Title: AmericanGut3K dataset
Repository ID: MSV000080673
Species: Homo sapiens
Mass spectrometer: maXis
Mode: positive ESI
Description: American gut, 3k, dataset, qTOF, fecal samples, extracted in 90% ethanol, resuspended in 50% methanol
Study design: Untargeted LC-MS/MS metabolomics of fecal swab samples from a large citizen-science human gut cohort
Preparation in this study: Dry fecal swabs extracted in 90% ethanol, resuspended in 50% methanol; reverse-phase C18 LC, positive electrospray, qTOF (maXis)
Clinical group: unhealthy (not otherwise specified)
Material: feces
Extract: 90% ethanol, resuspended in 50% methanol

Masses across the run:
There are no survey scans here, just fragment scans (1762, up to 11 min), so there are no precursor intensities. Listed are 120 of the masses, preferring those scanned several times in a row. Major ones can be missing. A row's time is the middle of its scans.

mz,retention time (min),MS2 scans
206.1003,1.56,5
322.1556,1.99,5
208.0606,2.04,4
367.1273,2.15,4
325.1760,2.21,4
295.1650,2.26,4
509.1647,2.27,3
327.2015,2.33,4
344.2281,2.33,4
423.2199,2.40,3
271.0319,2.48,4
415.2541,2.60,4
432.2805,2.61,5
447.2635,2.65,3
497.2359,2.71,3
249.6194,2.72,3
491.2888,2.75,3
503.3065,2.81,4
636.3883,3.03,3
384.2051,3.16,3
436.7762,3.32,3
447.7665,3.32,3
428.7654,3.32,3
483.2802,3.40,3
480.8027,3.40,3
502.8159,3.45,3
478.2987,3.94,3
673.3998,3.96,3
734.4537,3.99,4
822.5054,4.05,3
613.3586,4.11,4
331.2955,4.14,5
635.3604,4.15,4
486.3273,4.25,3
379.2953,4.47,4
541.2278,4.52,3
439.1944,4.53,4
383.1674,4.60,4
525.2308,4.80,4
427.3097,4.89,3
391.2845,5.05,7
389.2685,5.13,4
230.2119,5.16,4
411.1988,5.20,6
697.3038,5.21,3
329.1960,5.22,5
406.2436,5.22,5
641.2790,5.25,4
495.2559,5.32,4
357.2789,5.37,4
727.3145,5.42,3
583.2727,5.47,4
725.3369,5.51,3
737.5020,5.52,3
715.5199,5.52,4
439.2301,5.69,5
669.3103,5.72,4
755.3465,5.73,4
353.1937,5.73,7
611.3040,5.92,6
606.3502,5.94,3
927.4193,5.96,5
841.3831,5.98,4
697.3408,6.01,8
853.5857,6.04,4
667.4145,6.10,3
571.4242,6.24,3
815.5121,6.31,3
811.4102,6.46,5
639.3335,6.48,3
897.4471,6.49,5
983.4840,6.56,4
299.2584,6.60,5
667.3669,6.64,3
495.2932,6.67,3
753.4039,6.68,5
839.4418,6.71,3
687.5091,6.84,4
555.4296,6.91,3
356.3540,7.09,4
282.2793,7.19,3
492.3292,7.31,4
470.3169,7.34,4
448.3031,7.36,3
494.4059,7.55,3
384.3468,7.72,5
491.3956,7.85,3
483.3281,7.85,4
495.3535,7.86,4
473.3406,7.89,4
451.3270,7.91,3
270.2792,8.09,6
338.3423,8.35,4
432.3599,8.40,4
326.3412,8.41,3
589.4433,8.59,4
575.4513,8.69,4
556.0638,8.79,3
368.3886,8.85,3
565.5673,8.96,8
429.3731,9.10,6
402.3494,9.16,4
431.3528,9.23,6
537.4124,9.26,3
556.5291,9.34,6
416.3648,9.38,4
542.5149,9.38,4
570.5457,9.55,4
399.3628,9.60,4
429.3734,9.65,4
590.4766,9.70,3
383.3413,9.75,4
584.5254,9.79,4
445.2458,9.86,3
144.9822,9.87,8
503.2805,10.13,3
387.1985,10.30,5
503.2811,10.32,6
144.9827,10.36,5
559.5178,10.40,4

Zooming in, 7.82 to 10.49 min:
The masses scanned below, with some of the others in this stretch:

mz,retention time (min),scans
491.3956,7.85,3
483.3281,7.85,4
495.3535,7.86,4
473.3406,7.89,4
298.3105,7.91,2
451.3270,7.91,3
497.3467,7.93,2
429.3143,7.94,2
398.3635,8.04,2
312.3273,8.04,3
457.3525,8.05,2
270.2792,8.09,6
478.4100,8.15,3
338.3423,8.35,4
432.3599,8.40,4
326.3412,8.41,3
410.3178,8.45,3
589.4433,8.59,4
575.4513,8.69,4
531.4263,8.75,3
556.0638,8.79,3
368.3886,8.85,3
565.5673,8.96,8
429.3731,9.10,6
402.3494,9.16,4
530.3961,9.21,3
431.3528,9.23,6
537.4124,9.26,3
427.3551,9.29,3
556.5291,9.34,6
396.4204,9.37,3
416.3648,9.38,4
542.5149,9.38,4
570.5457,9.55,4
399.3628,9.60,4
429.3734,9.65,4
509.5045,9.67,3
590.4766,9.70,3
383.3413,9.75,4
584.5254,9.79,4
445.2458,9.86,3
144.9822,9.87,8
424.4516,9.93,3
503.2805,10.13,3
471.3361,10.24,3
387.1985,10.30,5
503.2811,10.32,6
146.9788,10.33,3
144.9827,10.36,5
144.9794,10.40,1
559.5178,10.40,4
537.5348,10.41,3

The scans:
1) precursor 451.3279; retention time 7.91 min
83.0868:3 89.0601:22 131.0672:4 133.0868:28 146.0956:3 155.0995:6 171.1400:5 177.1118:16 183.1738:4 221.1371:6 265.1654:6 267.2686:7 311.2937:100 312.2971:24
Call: Fragments with one fitting formula: 89.0601 C4H9O2+. Possible markers: 89.0601 (polyethylene glycol unit). Formula candidates: C23H47O8+, score 0.23. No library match.

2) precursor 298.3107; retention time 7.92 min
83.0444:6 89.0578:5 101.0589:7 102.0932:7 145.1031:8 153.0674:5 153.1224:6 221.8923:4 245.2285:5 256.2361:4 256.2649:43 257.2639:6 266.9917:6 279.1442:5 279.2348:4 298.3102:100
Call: Ion formula C19H40NO+; adduct and structure open.

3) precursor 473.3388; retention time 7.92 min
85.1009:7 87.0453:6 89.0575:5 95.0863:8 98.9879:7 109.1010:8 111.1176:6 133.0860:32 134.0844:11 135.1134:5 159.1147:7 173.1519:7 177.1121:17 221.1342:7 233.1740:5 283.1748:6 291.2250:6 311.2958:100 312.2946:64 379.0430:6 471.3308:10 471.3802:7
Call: Ion formula probably C28H45N2O4+. A better scan would help confirm this.
Assigned peaks: 311.2958 = C20H39O2+; 233.1740 = C12H25O4+; 135.1134 = C5H15N2O2+; 134.0844 = C8H10N2+•; 111.1176 = C8H15+; 109.1010 = C8H13+; 95.0863 = C7H11+; 85.1009 = C6H13+

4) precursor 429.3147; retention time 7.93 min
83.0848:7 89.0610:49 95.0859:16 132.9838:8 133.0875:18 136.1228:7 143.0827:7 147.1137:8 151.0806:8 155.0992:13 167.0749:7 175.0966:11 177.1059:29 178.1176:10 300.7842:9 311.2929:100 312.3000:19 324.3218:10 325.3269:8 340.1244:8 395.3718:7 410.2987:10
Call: Fragments with one fitting formula: 95.0859 C7H11+, 83.0848 C6H11+. Formula: undetermined. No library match.

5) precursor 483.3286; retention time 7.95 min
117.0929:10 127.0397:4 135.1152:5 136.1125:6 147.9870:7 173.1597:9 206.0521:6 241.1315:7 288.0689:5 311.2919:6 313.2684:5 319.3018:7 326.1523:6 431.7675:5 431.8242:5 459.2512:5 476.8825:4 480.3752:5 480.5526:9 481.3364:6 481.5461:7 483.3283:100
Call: Ion formula probably C25H48NaO7+. This ion alone may not settle the call.

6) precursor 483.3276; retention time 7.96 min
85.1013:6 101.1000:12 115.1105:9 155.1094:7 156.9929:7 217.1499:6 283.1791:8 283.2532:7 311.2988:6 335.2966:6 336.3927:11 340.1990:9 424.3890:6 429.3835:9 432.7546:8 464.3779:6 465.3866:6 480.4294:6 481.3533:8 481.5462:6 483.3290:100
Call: Ion formula probably C25H48NaO7+. This ion alone may not settle the call.

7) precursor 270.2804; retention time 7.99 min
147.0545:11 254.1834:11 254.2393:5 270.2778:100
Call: Ion formula probably C17H36NO+. A better scan would help confirm this.

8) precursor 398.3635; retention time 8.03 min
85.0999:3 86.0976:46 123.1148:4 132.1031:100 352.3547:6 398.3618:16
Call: Ion formula C24H48NO3+; adduct and structure open. A better scan would help confirm this.

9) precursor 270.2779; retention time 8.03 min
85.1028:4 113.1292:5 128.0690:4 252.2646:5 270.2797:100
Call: Ion formula C17H36NO+; adduct and structure open. A better scan would help confirm this.

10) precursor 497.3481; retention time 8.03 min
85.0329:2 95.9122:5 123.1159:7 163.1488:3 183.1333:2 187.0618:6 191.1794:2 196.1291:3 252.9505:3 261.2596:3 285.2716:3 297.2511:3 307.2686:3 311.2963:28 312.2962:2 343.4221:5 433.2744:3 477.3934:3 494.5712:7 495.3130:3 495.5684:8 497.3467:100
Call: Fragments with one fitting formula: 163.1488 C12H19+, 123.1159 C9H15+. Formula: undetermined. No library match.

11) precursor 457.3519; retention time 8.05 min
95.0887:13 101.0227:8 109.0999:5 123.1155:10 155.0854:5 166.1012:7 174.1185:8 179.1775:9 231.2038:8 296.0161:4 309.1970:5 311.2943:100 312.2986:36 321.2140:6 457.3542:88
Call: Ion formula probably C26H49O6+.
Candidates for C26H48O6 [M+H]+, with the chance of each: 6-(2-octadecanoyloxyethoxy)-6-oxohexanoic acid, CCCCCCCCCCCCCCCCCC(=O)OCCOC(=O)CCCCC(=O)O 0.17; 2,10-di(octanoyloxy)decanoic acid, CCCCCCCC(=O)OCCCCCCCCC(OC(=O)CCCCCCC)C(=O)O 0.05; butyl 11,12-diacetyloxyoctadecanoate, CCCCCCC(OC(C)=O)C(CCCCCCCCCC(=O)OCCCC)OC(C)=O 0.04; oscr#35, CC1OC(OCCCCCCCCCCCCCCCCCC=CC(=O)O)C(O)CC1O 0.03; something else 0.71
Assigned peaks: 457.3542 = C26H49O6+ precursor; 311.2943 = C20H39O2+; 155.0854 = C12H11+; 123.1155 = C9H15+; 109.0999 = C8H13+; 101.0227 = C4H5O3+

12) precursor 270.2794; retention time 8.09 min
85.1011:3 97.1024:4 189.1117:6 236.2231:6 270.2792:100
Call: Ion formula C17H36NO+; adduct and structure open.

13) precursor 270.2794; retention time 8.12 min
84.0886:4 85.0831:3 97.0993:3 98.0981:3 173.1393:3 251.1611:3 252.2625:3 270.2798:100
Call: Ion formula probably C17H36NO+.

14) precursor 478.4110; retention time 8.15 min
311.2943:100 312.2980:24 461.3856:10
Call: Ion formula C26H56NO6+; adduct and structure open. Much of the strong signal is not assigned to this ion.

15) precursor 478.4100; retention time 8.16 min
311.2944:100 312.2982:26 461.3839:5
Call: Ion formula C26H56NO6+; adduct and structure open. Much of the strong signal is not assigned to this ion.

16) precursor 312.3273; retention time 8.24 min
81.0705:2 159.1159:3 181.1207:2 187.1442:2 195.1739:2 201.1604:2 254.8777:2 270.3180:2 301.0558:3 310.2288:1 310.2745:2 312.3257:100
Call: Ion formula probably C20H42NO+. A better scan would help confirm this.

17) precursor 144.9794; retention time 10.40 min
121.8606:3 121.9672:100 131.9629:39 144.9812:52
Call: Likely inorganic or metal-containing ion.

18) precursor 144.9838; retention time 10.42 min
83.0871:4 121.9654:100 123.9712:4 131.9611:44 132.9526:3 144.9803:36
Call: Ion formula probably C5H2N2NaS+. A better scan would help confirm this. Much of the strong signal is not assigned to this ion.

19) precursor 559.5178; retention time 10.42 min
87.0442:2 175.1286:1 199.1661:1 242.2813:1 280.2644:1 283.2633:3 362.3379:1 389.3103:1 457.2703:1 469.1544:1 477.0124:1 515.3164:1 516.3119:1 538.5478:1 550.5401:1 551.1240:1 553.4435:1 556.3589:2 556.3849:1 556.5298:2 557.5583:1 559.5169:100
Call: Ion formula probably C34H68N2NaO2+. This ion alone may not settle the call.

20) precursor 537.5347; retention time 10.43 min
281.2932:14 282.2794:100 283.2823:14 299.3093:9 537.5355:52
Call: Tentatively N-[2-(hexadecanoylamino)ethyl]hexadecanamide, CCCCCCCCCCCCCCCC(=O)NCCNC(=O)CCCCCCCCCCCCCCC or a related isomer (C34H68N2O2, [M+H]+). Class: Fatty Acyls. A better scan would help confirm this.
Assigned peaks: 537.5355 = C34H69N2O2+ precursor; 282.2794 = C18H36NO+; 281.2932 = C18H37N2+

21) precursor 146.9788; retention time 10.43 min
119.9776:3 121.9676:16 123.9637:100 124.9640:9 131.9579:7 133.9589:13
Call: Likely inorganic or metal-containing ion.

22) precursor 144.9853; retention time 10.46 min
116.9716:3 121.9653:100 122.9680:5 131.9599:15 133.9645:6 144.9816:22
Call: Ion formula probably C5H2N2NaS+. Much of the strong signal is not assigned to this ion.

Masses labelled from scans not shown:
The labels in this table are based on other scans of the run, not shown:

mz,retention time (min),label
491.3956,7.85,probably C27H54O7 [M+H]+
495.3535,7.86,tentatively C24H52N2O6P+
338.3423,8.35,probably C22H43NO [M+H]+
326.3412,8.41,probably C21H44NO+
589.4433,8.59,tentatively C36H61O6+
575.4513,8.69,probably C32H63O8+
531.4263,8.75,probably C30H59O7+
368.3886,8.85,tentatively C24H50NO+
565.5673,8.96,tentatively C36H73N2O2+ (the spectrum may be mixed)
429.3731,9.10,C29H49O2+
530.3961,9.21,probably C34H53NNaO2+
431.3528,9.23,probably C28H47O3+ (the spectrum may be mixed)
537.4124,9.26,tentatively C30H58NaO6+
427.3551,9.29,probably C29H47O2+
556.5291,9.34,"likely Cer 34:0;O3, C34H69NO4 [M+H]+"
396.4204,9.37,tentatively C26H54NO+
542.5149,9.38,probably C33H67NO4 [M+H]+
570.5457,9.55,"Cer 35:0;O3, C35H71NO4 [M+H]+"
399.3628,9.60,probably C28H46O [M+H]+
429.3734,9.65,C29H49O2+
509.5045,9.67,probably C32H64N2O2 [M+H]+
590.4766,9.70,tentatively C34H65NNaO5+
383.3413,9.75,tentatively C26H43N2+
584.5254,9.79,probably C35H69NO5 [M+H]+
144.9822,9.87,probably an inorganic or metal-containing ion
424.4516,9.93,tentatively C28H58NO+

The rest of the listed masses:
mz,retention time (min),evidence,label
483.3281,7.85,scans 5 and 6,tentatively C25H48NaO7+
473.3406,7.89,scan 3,tentatively C28H45N2O4+
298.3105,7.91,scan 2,probably C19H40NO+
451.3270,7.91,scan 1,unlabelled
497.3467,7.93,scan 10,unlabelled
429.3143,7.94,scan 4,unlabelled
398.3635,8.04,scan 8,probably C24H48NO3+
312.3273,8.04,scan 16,tentatively C20H42NO+
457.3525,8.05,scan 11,tentatively C26H49O6+
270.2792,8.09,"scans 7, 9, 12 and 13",tentatively C17H36NO+
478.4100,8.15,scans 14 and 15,probably C26H56NO6+ (the spectrum may be mixed)
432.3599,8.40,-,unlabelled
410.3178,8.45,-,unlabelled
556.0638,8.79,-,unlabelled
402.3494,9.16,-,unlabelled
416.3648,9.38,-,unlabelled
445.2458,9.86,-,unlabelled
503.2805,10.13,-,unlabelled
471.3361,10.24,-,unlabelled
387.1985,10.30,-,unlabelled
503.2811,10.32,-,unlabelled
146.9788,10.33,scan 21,probably an inorganic or metal-containing ion
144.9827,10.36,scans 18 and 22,tentatively C5H2N2NaS+ (the spectrum may be mixed)
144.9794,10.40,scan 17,probably an inorganic or metal-containing ion
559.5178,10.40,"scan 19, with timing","probably [M+Na]+ of the molecule that gives 537.5348 (tentatively N-[2-(hexadecanoylamino)ethyl]hexadecanamide or an isomer), usually a lab contaminant"
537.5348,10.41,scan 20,"tentatively N-[2-(hexadecanoylamino)ethyl]hexadecanamide or an isomer, C34H68N2O2 [M+H]+, usually a lab contaminant"

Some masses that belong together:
- At 10.41 min, 2 masses probably come from one molecule, tentatively N-[2-(hexadecanoylamino)ethyl]hexadecanamide or an isomer (C34H68N2O2), usually a lab contaminant: 537.5348 [M+H]+ and 559.5178 [M+Na]+.